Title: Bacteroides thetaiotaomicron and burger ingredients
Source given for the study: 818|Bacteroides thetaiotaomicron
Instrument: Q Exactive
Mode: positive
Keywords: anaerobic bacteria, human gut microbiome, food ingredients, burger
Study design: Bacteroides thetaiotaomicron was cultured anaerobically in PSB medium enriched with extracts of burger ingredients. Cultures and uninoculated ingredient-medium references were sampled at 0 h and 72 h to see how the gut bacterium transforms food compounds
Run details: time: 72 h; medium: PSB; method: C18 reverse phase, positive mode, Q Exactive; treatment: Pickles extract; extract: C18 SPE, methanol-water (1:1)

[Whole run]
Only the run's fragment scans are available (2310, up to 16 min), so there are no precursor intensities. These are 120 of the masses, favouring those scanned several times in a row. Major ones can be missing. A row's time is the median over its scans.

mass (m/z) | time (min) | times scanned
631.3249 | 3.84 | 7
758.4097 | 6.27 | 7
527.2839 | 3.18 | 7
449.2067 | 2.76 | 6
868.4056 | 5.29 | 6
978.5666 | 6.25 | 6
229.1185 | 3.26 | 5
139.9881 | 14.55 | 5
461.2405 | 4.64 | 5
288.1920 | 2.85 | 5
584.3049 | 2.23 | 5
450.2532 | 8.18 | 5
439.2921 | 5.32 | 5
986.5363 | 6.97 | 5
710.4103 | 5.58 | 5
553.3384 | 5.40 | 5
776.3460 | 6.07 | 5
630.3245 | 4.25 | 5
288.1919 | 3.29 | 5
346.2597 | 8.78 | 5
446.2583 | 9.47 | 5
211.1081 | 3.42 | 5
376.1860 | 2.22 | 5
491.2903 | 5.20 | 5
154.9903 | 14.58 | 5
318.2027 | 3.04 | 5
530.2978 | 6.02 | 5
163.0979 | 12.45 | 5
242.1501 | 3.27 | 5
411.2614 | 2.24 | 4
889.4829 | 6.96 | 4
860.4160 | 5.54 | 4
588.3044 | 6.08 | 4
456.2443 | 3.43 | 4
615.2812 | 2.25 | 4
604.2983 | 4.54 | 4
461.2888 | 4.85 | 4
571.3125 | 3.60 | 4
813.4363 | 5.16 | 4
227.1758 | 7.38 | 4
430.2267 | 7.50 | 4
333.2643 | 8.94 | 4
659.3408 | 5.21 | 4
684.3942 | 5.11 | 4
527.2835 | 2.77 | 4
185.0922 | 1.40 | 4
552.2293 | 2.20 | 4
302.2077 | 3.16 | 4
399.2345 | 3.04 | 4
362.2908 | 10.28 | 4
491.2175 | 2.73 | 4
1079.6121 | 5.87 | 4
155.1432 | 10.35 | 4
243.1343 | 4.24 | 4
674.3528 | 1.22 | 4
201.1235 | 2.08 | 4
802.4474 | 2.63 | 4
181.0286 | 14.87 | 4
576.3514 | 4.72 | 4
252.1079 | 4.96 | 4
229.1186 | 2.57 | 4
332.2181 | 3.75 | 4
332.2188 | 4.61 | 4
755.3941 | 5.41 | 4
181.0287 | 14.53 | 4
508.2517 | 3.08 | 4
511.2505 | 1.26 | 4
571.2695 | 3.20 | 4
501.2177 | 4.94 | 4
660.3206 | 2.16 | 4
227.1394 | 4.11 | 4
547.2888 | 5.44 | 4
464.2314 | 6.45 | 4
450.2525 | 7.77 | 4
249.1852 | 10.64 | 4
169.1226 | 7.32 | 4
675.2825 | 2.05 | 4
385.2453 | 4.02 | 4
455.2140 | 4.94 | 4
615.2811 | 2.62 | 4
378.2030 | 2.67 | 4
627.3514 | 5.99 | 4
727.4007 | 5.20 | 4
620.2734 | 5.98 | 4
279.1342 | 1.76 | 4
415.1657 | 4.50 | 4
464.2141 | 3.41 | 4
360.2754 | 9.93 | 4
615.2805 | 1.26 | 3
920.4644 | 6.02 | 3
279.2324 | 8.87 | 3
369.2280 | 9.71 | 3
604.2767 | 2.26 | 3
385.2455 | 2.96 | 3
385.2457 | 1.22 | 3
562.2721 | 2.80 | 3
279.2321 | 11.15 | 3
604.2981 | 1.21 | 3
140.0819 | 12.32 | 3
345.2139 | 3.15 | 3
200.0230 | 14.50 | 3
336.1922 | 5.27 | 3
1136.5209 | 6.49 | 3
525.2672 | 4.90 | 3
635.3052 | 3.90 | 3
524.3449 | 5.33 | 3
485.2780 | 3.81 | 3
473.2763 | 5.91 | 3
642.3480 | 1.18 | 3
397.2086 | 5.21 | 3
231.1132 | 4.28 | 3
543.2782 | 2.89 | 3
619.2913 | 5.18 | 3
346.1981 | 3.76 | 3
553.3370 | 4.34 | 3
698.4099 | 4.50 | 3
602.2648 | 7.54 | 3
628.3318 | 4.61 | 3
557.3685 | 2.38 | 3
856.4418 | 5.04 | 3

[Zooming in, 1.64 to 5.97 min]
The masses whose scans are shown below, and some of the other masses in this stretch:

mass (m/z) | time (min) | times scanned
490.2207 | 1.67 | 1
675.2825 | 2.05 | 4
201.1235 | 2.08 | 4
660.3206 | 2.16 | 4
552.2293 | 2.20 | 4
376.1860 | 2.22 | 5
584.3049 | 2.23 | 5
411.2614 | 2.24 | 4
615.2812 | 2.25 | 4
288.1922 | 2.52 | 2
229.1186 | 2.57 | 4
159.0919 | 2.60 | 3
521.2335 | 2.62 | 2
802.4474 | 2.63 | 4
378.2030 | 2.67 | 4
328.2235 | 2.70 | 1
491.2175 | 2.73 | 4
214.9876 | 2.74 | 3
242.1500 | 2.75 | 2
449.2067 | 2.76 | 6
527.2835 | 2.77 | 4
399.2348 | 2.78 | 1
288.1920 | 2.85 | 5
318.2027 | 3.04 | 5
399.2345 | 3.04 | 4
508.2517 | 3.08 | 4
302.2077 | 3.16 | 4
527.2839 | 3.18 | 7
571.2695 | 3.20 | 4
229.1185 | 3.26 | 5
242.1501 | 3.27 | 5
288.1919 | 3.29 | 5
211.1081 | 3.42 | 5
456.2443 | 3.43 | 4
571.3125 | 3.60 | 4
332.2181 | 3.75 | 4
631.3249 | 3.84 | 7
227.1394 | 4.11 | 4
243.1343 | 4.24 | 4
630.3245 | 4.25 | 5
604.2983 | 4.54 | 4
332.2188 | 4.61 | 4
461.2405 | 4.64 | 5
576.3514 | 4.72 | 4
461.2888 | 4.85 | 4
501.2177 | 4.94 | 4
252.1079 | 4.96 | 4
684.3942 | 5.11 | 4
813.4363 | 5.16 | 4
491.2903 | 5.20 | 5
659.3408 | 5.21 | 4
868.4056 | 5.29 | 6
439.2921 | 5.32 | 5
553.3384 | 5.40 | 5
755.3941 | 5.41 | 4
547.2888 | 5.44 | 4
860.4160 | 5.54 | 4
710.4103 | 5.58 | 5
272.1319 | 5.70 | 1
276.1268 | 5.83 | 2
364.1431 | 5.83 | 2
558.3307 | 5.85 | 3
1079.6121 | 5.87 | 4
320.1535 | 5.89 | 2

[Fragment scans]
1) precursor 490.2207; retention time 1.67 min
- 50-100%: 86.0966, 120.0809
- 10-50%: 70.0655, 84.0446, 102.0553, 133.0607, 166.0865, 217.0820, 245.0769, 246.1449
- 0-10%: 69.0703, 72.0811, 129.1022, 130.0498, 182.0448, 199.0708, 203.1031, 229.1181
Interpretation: Low-mass fragments fit 130.0498 C5H8NO3+, 129.1022 C6H13N2O+, 120.0809 C8H10N+, 102.0553 C4H8NO2+, 86.0966 C5H12N+, 84.0446 C4H6NO+, 72.0811 C4H10N+, 70.0655 C4H8N+, 69.0703 C5H9+. Often a marker: 120.0809 (phenylalanine immonium), 86.0966 (leucine or isoleucine immonium); isomers are possible.

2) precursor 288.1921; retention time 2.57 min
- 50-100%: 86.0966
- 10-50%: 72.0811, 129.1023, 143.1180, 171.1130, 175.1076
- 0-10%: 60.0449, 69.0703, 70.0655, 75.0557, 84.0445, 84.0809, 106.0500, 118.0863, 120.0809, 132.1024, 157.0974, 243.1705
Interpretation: Tentatively Ile-Gly-Val, CCC(C)C(N)C(=O)NCC(=O)NC(C(=O)O)C(C)C or a related isomer (C13H25N3O4, [M+H]+). Likely class: Polypeptides.
Peak formulas, by exact mass: 69.0703 = C5H9+ | 70.0655 = C4H8N+ | 72.0811 = C4H10N+ | 86.0966 = C5H12N+ | 118.0863 = C5H12NO2+ (loss of C8H14N2O2) | 129.1023 = C6H13N2O+ (loss of C7H13NO3) | 143.1180 = C7H15N2O+ (loss of C6H11NO3) | 171.1130 = C8H15N2O2+ (loss of C5H11NO2) | 175.1076 = C7H15N2O3+ (loss of C6H11NO)

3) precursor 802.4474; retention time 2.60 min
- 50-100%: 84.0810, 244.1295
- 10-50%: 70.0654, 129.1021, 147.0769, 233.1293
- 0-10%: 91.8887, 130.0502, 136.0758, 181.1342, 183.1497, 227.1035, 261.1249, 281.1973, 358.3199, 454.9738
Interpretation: [M+H]+ of C38H59N9O10; probably CC(NC(=O)C(N)CCCCN)C(=O)NC(C(=O)N1CCCC1C(=O)NC(Cc1ccc(O)cc1)C(=O)N1CCCC1C(=O)NC(CCC(N)=O)C(=O)O)C(C)C or a near isomer. Likely class: Carboxylic acids and derivatives.
Peak formulas, by exact mass: 70.0654 = C4H8N+ | 84.0810 = C5H10N+ | 129.1021 = C6H13N2O+ | 130.0502 = C5H8NO3+ | 136.0758 = C8H10NO+ | 147.0769 = C5H11N2O3+ | 181.1342 = C10H17N2O+ | 183.1497 = C10H19N2O+ | 233.1293 = C13H17N2O2+ | 244.1295 = C10H18N3O4+

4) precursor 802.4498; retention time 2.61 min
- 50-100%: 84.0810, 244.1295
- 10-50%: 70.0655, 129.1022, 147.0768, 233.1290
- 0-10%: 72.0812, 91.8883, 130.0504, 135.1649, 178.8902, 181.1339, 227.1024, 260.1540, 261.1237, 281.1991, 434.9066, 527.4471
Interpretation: Tentatively CC(NC(=O)C(N)CCCCN)C(=O)NC(C(=O)N1CCCC1C(=O)NC(Cc1ccc(O)cc1)C(=O)N1CCCC1C(=O)NC(CCC(N)=O)C(=O)O)C(C)C or a related isomer (C38H59N9O10, [M+H]+). Likely class: Carboxylic acids and derivatives.
Peak formulas, by exact mass: 70.0655 = C4H8N+ | 72.0812 = C4H10N+ | 84.0810 = C5H10N+ | 129.1022 = C6H13N2O+ | 130.0504 = C5H8NO3+ | 147.0768 = C5H11N2O3+ | 181.1339 = C10H17N2O+ | 227.1024 = C10H15N2O4+ | 233.1290 = C13H17N2O2+ | 244.1295 = C10H18N3O4+ | 261.1237 = C14H17N2O3+

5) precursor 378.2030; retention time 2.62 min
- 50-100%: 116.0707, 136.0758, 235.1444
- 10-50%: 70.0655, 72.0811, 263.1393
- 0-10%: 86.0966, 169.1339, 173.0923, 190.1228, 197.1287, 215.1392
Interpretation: Likely formula C19H27N3O5 ([M+H]+, ion C19H28N3O5+). Likely class: Carboxylic acids and derivatives.
Peak formulas, by exact mass: 70.0655 = C4H8N+ | 72.0811 = C4H10N+ | 116.0707 = C5H10NO2+ | 136.0758 = C8H10NO+ | 235.1444 = C13H19N2O2+ (loss of C6H9NO3) | 263.1393 = C14H19N2O3+ (loss of C5H9NO2)
Chance of each structure for C19H27N3O5 [M+H]+: Val-Tyr-Pro, CC(C)C(N)C(=O)NC(Cc1ccc(O)cc1)C(=O)N1CCCC1C(=O)O, p=0.27 | Tyr-Val-Pro, CC(C)C(NC(=O)C(N)Cc1ccc(O)cc1)C(=O)N1CCCC1C(=O)O, p=0.20 | not listed, p=0.53

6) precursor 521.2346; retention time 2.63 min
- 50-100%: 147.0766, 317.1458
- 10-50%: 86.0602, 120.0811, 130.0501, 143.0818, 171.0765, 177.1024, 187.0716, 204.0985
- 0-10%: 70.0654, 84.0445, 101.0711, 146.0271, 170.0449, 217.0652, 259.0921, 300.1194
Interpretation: Likely formula C23H32N6O8 ([M+H]+, ion C23H33N6O8+).
Peak formulas, by exact mass: 70.0654 = C4H8N+ | 84.0445 = C4H6NO+ | 86.0602 = C4H8NO+ | 101.0711 = C4H9N2O+ | 120.0811 = C8H10N+ | 130.0501 = C5H8NO3+ | 143.0818 = C6H11N2O2+ | 147.0766 = C5H11N2O3+ | 170.0449 = C7H8NO4+ | 171.0765 = C7H11N2O3+ | 177.1024 = C10H13N2O+ | 187.0716 = C7H11N2O4+ | 204.0985 = C7H14N3O4+ | 217.0652 = C16H9O+ | 259.0921 = C10H15N2O6+ | 300.1194 = C12H18N3O6+ | 317.1458 = C12H21N4O6+
Chance of each structure for C23H32N6O8 [M+H]+: NCC(=O)NC(Cc1ccccc1)C(=O)N1CC(O)CC1C(=O)NCC(=O)NC(CCC(N)=O)C(=O)O (in silico), p=0.21 | not listed, p=0.79

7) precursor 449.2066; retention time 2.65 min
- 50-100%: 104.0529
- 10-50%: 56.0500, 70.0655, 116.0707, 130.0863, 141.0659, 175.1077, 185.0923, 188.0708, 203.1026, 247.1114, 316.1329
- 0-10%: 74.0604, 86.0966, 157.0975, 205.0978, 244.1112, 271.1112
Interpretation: Tentatively CSCCC(NC(=O)C(NC(=O)C(N)C(C)O)C(C)O)C(=O)N1CCCC1C(=O)O or a related isomer (C18H32N4O7S, [M+H]+).
Peak formulas, by exact mass: 56.0500 = C3H6N+ | 70.0655 = C4H8N+ | 74.0604 = C3H8NO+ | 86.0966 = C5H12N+ | 104.0529 = C4H10NS+ | 116.0707 = C5H10NO2+ | 130.0863 = C6H12NO2+ | 141.0659 = C6H9N2O2+ | 157.0975 = C7H13N2O2+ | 175.1077 = C7H15N2O3+ | 185.0923 = C8H13N2O3+ | 188.0708 = C11H10NO2+ | 203.1026 = C8H15N2O4+ | 205.0978 = C11H13N2O2+ | 244.1112 = C10H18N3O2S+ | 247.1114 = C10H19N2O3S+ | 316.1329 = C13H22N3O4S+ (loss of C5H11NO3)

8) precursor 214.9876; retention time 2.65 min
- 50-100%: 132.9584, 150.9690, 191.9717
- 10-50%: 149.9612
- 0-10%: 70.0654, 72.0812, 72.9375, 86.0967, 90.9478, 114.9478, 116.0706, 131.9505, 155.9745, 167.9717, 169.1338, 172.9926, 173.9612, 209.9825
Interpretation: Reads as inorganic or metal-containing ion.

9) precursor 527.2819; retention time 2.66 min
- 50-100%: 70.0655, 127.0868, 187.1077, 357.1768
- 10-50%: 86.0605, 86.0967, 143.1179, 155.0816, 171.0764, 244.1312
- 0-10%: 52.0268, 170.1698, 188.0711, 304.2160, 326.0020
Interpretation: Likely formula C23H38N6O8 ([M+H]+, ion C23H39N6O8+).
Peak formulas, by exact mass: 70.0655 = C4H8N+ | 86.0605 = C4H8NO+ | 86.0967 = C5H12N+ | 127.0868 = C6H11N2O+ | 143.1179 = C7H15N2O+ | 155.0816 = C7H11N2O2+ | 171.0764 = C7H11N2O3+ | 187.1077 = C8H15N2O3+ | 188.0711 = C11H10NO2+ | 357.1768 = C15H25N4O6+ (loss of C8H14N2O2)

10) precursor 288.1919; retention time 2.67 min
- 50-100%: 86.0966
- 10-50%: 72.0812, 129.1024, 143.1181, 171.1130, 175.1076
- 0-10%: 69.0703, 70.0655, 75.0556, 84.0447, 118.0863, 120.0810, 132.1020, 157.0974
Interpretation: Tentatively Ile-Gly-Val, CCC(C)C(N)C(=O)NCC(=O)NC(C(=O)O)C(C)C or a related isomer (C13H25N3O4, [M+H]+). Likely class: Polypeptides.
Peak formulas, by exact mass: 69.0703 = C5H9+ | 72.0812 = C4H10N+ | 75.0556 = C2H7N2O+ | 86.0966 = C5H12N+ | 118.0863 = C5H12NO2+ (loss of C8H14N2O2) | 129.1024 = C6H13N2O+ (loss of C7H13NO3) | 143.1181 = C7H15N2O+ (loss of C6H11NO3) | 171.1130 = C8H15N2O2+ (loss of C5H11NO2) | 175.1076 = C7H15N2O3+ (loss of C6H11NO)

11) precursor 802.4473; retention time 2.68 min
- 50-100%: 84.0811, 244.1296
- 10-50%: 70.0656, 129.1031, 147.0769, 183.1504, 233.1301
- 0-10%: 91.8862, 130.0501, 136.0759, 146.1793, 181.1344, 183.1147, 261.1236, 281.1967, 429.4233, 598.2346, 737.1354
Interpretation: Tentatively CC(NC(=O)C(N)CCCCN)C(=O)NC(C(=O)N1CCCC1C(=O)NC(Cc1ccc(O)cc1)C(=O)N1CCCC1C(=O)NC(CCC(N)=O)C(=O)O)C(C)C or a related isomer (C38H59N9O10, [M+H]+).
Peak formulas, by exact mass: 70.0656 = C4H8N+ | 84.0811 = C5H10N+ | 129.1031 = C6H13N2O+ | 130.0501 = C5H8NO3+ | 136.0759 = C8H10NO+ | 147.0769 = C5H11N2O3+ | 181.1344 = C10H17N2O+ | 183.1504 = C10H19N2O+ | 244.1296 = C10H18N3O4+ | 261.1236 = C14H17N2O3+

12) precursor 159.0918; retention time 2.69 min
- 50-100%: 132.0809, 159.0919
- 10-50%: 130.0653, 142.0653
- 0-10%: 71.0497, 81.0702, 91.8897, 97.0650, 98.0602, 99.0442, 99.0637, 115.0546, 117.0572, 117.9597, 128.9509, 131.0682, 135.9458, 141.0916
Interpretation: Best ion formula, uncertain: C10H11N2+. This spectrum alone may not be enough to confirm it.
Peak formulas, by exact mass: 130.0653 = C9H8N+ (loss of CH3N) | 132.0809 = C9H10N+ (loss of HCN) | 142.0653 = C10H8N+ (loss of NH3) | 159.0919 = C10H11N2+ (precursor)
Chance of each structure for C10H10N2 [M+H]+: 1,2,3,4-tetrahydropyrrolo[2,3-b]indole, c1ccc2c3c([nH]c2c1)NCC3, p=0.11 | not listed, p=0.89

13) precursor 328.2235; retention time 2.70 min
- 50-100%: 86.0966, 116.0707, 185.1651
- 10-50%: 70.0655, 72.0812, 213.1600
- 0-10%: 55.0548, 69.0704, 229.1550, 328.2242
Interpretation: Likely formula C16H29N3O4 ([M+H]+, ion C16H30N3O4+). Likely class: Carboxylic acids and derivatives.
Peak formulas, by exact mass: 70.0655 = C4H8N+ | 72.0812 = C4H10N+ | 86.0966 = C5H12N+ | 116.0707 = C5H10NO2+ | 185.1651 = C10H21N2O+ (loss of C6H9NO3) | 213.1600 = C11H21N2O2+ (loss of C5H9NO2) | 229.1550 = C11H21N2O3+ (loss of C5H9NO) | 328.2242 = C16H30N3O4+ (precursor)
Chance of each structure for C16H29N3O4 [M+H]+: Ile-Val-Pro, CCC(C)C(N)C(=O)NC(C(=O)N1CCCC1C(=O)O)C(C)C, p=0.10 | Val-Ile-Pro, CCC(C)C(NC(=O)C(N)C(C)C)C(=O)N1CCCC1C(=O)O, p=0.08 | Leu-Val-Pro, CC(C)CC(N)C(=O)NC(C(=O)N1CCCC1C(=O)O)C(C)C, p=0.06 | Val-Leu-Pro, CC(C)CC(NC(=O)C(N)C(C)C)C(=O)N1CCCC1C(=O)O, p=0.04 | not listed, p=0.72

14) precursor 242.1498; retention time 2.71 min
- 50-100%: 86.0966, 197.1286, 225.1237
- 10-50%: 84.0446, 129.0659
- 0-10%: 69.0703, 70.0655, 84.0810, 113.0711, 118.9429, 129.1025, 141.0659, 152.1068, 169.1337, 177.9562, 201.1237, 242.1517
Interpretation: Tentatively CC(C)CC1NC(=O)C(CCC(N)=O)NC1=O or a related isomer (C11H19N3O3, [M+H]+).
Peak formulas, by exact mass: 84.0446 = C4H6NO+ (loss of C7H14N2O2) | 86.0966 = C5H12N+ (loss of C6H8N2O3) | 129.0659 = C5H9N2O2+ (loss of C6H11NO) | 129.1025 = C6H13N2O+ (loss of C5H7NO2) | 141.0659 = C6H9N2O2+ (loss of C5H11NO) | 197.1286 = C10H17N2O2+ (loss of CH3NO) | 225.1237 = C11H17N2O3+ (loss of NH3) | 242.1517 = C11H20N3O3+ (precursor)

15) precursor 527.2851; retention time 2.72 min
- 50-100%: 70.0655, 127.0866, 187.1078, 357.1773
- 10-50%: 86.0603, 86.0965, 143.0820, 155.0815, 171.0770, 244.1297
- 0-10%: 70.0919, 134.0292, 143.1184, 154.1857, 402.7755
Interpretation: Likely formula C23H38N6O8 ([M+H]+, ion C23H39N6O8+).
Peak formulas, by exact mass: 70.0655 = C4H8N+ | 86.0603 = C4H8NO+ | 86.0965 = C5H12N+ | 127.0866 = C6H11N2O+ | 143.0820 = C6H11N2O2+ | 143.1184 = C7H15N2O+ | 155.0815 = C7H11N2O2+ | 171.0770 = C7H11N2O3+ | 187.1078 = C8H15N2O3+ | 244.1297 = C10H18N3O4+ | 357.1773 = C15H25N4O6+ (loss of C8H14N2O2)

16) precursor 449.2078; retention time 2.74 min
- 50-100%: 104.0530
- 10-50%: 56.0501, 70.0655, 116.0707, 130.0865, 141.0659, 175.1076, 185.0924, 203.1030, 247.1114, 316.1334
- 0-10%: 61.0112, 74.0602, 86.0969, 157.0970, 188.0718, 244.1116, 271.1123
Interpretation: Tentatively CSCCC(NC(=O)C(NC(=O)C(N)C(C)O)C(C)O)C(=O)N1CCCC1C(=O)O or a related isomer (C18H32N4O7S, [M+H]+). Likely class: Carboxylic acids and derivatives.
Peak formulas, by exact mass: 56.0501 = C3H6N+ | 70.0655 = C4H8N+ | 74.0602 = C3H8NO+ | 86.0969 = C5H12N+ | 104.0530 = C4H10NS+ | 116.0707 = C5H10NO2+ | 130.0865 = C6H12NO2+ | 141.0659 = C6H9N2O2+ | 157.0970 = C7H13N2O2+ | 175.1076 = C7H15N2O3+ | 185.0924 = C8H13N2O3+ | 188.0718 = C11H10NO2+ | 203.1030 = C8H15N2O4+ | 247.1114 = C10H19N2O3S+ | 271.1123 = C12H19N2O3S+ (loss of C6H14N2O4) | 316.1334 = C13H22N3O4S+ (loss of C5H11NO3)

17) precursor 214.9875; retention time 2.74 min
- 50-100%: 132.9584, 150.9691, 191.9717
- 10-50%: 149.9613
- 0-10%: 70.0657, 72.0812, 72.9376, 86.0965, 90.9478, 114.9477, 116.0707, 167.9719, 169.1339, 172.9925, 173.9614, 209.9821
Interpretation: Reads as inorganic or metal-containing ion.

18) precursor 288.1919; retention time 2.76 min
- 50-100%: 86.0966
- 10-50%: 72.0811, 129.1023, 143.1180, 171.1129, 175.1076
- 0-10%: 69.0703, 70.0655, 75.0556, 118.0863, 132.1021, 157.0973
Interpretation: Tentatively Ile-Gly-Val, CCC(C)C(N)C(=O)NCC(=O)NC(C(=O)O)C(C)C or a related isomer (C13H25N3O4, [M+H]+). Likely class: Polypeptides.
Peak formulas, by exact mass: 69.0703 = C5H9+ | 72.0811 = C4H10N+ | 86.0966 = C5H12N+ | 118.0863 = C5H12NO2+ (loss of C8H14N2O2) | 129.1023 = C6H13N2O+ (loss of C7H13NO3) | 143.1180 = C7H15N2O+ (loss of C6H11NO3) | 171.1129 = C8H15N2O2+ (loss of C5H11NO2) | 175.1076 = C7H15N2O3+ (loss of C6H11NO)

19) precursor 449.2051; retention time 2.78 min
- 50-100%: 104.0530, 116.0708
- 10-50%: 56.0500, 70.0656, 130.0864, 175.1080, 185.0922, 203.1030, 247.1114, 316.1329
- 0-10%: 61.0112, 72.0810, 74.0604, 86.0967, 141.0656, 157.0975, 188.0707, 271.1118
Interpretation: Tentatively CSCCC(NC(=O)C(NC(=O)C(N)C(C)O)C(C)O)C(=O)N1CCCC1C(=O)O or a related isomer (C18H32N4O7S, [M+H]+). Likely class: Carboxylic acids and derivatives.
Peak formulas, by exact mass: 56.0500 = C3H6N+ | 70.0656 = C4H8N+ | 72.0810 = C4H10N+ | 74.0604 = C3H8NO+ | 86.0967 = C5H12N+ | 104.0530 = C4H10NS+ | 116.0708 = C5H10NO2+ | 130.0864 = C6H12NO2+ | 141.0656 = C6H9N2O2+ | 157.0975 = C7H13N2O2+ | 175.1080 = C7H15N2O3+ | 185.0922 = C8H13N2O3+ | 188.0707 = C11H10NO2+ | 203.1030 = C8H15N2O4+ | 247.1114 = C10H19N2O3S+ | 271.1118 = C12H19N2O3S+ (loss of C6H14N2O4) | 316.1329 = C13H22N3O4S+ (loss of C5H11NO3)

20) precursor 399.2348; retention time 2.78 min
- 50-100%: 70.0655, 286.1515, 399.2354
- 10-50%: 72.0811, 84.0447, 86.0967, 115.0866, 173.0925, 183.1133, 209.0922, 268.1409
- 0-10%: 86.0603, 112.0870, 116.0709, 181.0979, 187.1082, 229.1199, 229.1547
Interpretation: Tentatively Pyroglutamylisoleucylarginine, CCC(C)C(NC(=O)C1CCC(=O)N1)C(=O)NC(CCCN=C(N)N)C(=O)O or a related isomer (C17H30N6O5, [M+H]+). This scan alone may not settle the call.
Peak formulas, by exact mass: 70.0655 = C4H8N+ | 72.0811 = C4H10N+ | 84.0447 = C4H6NO+ | 86.0603 = C4H8NO+ | 86.0967 = C5H12N+ | 112.0870 = C5H10N3+ | 115.0866 = C5H11N2O+ | 116.0709 = C5H10NO2+ | 173.0925 = C7H13N2O3+ | 181.0979 = C9H13N2O2+ | 183.1133 = C9H15N2O2+ | 187.1082 = C8H15N2O3+ | 209.0922 = C10H13N2O3+ (loss of C7H18N4O2) | 229.1547 = C11H21N2O3+ (loss of C6H10N4O2) | 268.1409 = C11H18N5O3+ (loss of C6H13NO2) | 286.1515 = C11H20N5O4+ (loss of C6H11NO) | 399.2354 = C17H31N6O5+ (precursor)

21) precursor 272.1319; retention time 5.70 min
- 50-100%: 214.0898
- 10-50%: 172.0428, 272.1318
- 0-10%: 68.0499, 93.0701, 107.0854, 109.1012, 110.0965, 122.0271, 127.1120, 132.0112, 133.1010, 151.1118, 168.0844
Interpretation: Likely formula C13H21NO3S ([M+H]+, ion C13H22NO3S+). Likely class: Carboxylic acids and derivatives.
Peak formulas, by exact mass: 68.0499 = C4H6N+ | 110.0965 = C7H12N+ (loss of C6H10O3S) | 172.0428 = C7H10NO2S+ (loss of C6H12O) | 214.0898 = C10H16NO2S+ (loss of C3H6O) | 272.1318 = C13H22NO3S+ (precursor)

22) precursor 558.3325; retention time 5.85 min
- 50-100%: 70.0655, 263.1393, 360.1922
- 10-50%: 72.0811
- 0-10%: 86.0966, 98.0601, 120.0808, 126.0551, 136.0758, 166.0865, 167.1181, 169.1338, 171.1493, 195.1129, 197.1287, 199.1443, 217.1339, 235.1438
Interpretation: [M+H]+ of C29H43N5O6; probably CC(C)C(N)C(=O)NC(C(=O)N1CCCC1C(=O)N1CCCC1C(=O)NC(Cc1ccccc1)C(=O)O)C(C)C or a near isomer. Likely class: Polypeptides.
Peak formulas, by exact mass: 70.0655 = C4H8N+ | 72.0811 = C4H10N+ | 86.0966 = C5H12N+ | 98.0601 = C5H8NO+ | 126.0551 = C6H8NO2+ | 136.0758 = C8H10NO+ | 171.1493 = C9H19N2O+ | 195.1129 = C10H15N2O2+ | 199.1443 = C10H19N2O2+ | 263.1393 = C14H19N2O3+ | 360.1922 = C19H26N3O4+ (loss of C10H18N2O2)

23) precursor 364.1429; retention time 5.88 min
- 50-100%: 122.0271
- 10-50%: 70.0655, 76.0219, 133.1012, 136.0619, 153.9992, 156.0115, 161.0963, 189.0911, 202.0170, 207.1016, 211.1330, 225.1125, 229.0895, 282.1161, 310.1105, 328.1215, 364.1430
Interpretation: Likely formula C15H25NO7S ([M+H]+, ion C15H26NO7S+).
Peak formulas, by exact mass: 70.0655 = C4H8N+ | 76.0219 = C2H6NS+ | 122.0271 = C3H8NO2S+ | 133.1012 = C10H13+ | 153.9992 = C2H4NO7+ | 156.0115 = C6H6NO2S+ | 161.0963 = C11H13O+ | 189.0911 = C12H13O2+ | 202.0170 = C7H8NO4S+ (loss of C8H18O3) | 207.1016 = C12H15O3+ | 211.1330 = C12H19O3+ (loss of C3H7NO4S) | 225.1125 = C12H17O4+ (loss of C3H9NO3S) | 229.0895 = C11H17O3S+ (loss of C4H9NO4) | 282.1161 = C14H20NO3S+ | 310.1105 = C15H20NO4S+ (loss of 3 H2O) | 328.1215 = C15H22NO5S+ (loss of 2 H2O) | 364.1430 = C15H26NO7S+ (precursor)

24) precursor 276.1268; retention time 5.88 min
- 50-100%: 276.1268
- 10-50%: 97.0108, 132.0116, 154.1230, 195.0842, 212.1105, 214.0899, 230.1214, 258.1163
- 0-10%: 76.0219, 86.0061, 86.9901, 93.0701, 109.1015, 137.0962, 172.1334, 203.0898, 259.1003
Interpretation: Likely formula C12H21NO4S ([M+H]+, ion C12H22NO4S+).
Peak formulas, by exact mass: 76.0219 = C2H6NS+ | 86.0061 = C3H4NS+ (loss of C9H18O4) | 86.9901 = C3H3OS+ (loss of C9H19NO3) | 93.0701 = C7H9+ (loss of C5H13NO4S) | 97.0108 = C5H5S+ (loss of C7H17NO4) | 109.1015 = C8H13+ (loss of C4H9NO4S) | 132.0116 = C4H6NO2S+ (loss of C8H16O2) | 137.0962 = C9H13O+ (loss of C3H9NO3S) | 154.1230 = C9H16NO+ (loss of C3H6O3S) | 172.1334 = C9H18NO2+ (loss of C3H4O2S) | 195.0842 = C11H15OS+ | 212.1105 = C11H18NOS+ (loss of CH2O2 + H2O) | 214.0899 = C10H16NO2S+ (loss of C2H6O2) | 230.1214 = C11H20NO2S+ (loss of CH2O2) | 258.1163 = C12H20NO3S+ (loss of H2O) | 259.1003 = C12H19O4S+ (loss of NH3) | 276.1268 = C12H22NO4S+ (precursor)
Chance of each structure for C12H21NO4S [M+H]+: 2-(7-carboxyheptyl)-1,3-thiazolidine-4-carboxylic acid, O=C(O)CCCCCCCC1NC(C(=O)O)CS1, p=0.47 | not listed, p=0.53

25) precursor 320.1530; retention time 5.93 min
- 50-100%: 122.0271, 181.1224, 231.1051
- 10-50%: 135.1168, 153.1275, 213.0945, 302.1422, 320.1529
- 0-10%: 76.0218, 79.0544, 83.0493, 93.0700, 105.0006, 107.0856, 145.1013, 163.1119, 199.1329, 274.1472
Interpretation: Likely formula C14H25NO5S ([M+H]+, ion C14H26NO5S+).
Peak formulas, by exact mass: 76.0218 = C2H6NS+ | 79.0544 = C6H7+ | 93.0700 = C7H9+ | 105.0006 = C3H5O2S+ | 107.0856 = C8H11+ | 122.0271 = C3H8NO2S+ (loss of C11H18O3) | 135.1168 = C10H15+ (loss of C4H11NO5S) | 145.1013 = C11H13+ | 153.1275 = C10H17O+ (loss of C4H9NO4S) | 163.1119 = C11H15O+ | 181.1224 = C11H17O2+ (loss of C3H9NO3S) | 199.1329 = C11H19O3+ (loss of C3H7NO2S) | 213.0945 = C11H17O2S+ (loss of C3H9NO3) | 231.1051 = C11H19O3S+ (loss of C3H7NO2) | 274.1472 = C13H24NO3S+ (loss of CH2O2) | 302.1422 = C14H24NO4S+ (loss of H2O) | 320.1529 = C14H26NO5S+ (precursor)
Chance of each structure for C14H25NO5S [M+H]+: NC(CSC(CC=O)CCCCCCCC(=O)O)C(=O)O (in silico), p=0.08 | NC(CSCCC(=O)CCCCCCCC(=O)O)C(=O)O (in silico), p=0.05 | not listed, p=0.87

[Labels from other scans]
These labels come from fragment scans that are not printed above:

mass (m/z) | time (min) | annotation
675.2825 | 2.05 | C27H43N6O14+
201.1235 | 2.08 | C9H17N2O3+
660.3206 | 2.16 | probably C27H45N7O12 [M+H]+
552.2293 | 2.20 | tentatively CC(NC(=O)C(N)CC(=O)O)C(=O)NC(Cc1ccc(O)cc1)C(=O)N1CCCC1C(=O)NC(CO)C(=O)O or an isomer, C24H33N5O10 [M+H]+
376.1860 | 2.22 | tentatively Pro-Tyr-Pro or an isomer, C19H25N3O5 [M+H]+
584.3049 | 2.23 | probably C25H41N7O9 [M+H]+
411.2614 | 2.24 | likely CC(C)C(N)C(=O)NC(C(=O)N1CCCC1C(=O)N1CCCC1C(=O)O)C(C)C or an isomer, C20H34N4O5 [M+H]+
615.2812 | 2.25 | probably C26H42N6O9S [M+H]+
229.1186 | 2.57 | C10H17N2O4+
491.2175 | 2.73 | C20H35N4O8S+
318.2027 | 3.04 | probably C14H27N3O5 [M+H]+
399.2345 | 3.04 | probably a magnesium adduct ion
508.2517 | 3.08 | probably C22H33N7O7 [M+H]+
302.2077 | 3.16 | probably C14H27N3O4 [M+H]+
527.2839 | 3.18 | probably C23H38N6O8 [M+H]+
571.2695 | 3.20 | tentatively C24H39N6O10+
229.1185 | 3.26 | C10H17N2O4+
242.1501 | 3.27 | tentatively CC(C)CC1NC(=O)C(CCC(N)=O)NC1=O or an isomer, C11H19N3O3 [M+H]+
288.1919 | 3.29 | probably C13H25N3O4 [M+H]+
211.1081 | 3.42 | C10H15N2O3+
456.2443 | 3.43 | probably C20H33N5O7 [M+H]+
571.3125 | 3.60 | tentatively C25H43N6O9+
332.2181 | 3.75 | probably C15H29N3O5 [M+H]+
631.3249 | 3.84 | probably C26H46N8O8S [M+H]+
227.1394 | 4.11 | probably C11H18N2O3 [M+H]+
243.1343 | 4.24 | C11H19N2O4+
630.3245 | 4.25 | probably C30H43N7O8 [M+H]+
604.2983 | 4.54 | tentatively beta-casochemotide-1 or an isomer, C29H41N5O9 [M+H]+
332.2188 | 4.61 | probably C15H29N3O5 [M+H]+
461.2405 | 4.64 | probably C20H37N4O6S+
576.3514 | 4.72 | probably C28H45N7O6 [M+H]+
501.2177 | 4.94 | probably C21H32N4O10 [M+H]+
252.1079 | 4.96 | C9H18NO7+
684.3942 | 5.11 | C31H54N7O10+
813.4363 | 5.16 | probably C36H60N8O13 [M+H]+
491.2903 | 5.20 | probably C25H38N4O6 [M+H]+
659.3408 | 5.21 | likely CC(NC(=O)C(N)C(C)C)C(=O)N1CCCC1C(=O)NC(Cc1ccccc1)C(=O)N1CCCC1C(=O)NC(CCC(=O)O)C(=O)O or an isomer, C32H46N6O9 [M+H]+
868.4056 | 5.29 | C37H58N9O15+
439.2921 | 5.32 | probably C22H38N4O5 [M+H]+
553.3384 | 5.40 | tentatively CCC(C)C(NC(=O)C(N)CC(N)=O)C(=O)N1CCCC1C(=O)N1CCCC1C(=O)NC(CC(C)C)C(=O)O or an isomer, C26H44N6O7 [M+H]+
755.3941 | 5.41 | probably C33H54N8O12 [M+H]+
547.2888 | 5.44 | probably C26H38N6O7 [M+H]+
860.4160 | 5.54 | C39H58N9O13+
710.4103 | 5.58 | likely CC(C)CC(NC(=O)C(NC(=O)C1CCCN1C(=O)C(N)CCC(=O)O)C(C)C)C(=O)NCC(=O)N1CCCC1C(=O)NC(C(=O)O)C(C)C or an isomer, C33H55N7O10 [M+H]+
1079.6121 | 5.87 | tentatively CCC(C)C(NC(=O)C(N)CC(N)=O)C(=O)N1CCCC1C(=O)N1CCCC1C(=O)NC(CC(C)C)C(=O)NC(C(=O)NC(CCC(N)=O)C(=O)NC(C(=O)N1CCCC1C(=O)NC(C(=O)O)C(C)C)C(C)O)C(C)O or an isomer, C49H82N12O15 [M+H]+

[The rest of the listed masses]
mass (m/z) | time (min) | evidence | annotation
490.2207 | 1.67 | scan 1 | unknown
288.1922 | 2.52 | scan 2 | tentatively Ile-Gly-Val or an isomer, C13H25N3O4 [M+H]+
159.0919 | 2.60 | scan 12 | tentatively C10H11N2+
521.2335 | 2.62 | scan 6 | probably C23H32N6O8 [M+H]+
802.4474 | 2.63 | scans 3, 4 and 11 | likely CC(NC(=O)C(N)CCCCN)C(=O)NC(C(=O)N1CCCC1C(=O)NC(Cc1ccc(O)cc1)C(=O)N1CCCC1C(=O)NC(CCC(N)=O)C(=O)O)C(C)C or an isomer, C38H59N9O10 [M+H]+
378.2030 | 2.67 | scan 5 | probably C19H27N3O5 [M+H]+
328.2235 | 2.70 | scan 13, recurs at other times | probably C16H29N3O4 [M+H]+ (perhaps background, or a peak's tail)
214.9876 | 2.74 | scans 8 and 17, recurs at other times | probably an inorganic or metal-containing ion (perhaps background, or a peak's tail)
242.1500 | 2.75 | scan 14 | tentatively CC(C)CC1NC(=O)C(CCC(N)=O)NC1=O or an isomer, C11H19N3O3 [M+H]+
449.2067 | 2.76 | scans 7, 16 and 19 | tentatively CSCCC(NC(=O)C(NC(=O)C(N)C(C)O)C(C)O)C(=O)N1CCCC1C(=O)O or an isomer, C18H32N4O7S [M+H]+
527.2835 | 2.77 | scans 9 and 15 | probably C23H38N6O8 [M+H]+
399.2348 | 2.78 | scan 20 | tentatively Pyroglutamylisoleucylarginine or an isomer, C17H30N6O5 [M+H]+
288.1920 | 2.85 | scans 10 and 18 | tentatively Ile-Gly-Val or an isomer, C13H25N3O4 [M+H]+
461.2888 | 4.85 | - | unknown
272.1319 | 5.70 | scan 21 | probably C13H21NO3S [M+H]+
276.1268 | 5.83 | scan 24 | probably C12H21NO4S [M+H]+
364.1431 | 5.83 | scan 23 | probably C15H25NO7S [M+H]+
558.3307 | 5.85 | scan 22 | likely CC(C)C(N)C(=O)NC(C(=O)N1CCCC1C(=O)N1CCCC1C(=O)NC(Cc1ccccc1)C(=O)O)C(C)C or an isomer, C29H43N5O6 [M+H]+
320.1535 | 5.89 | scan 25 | probably C14H25NO5S [M+H]+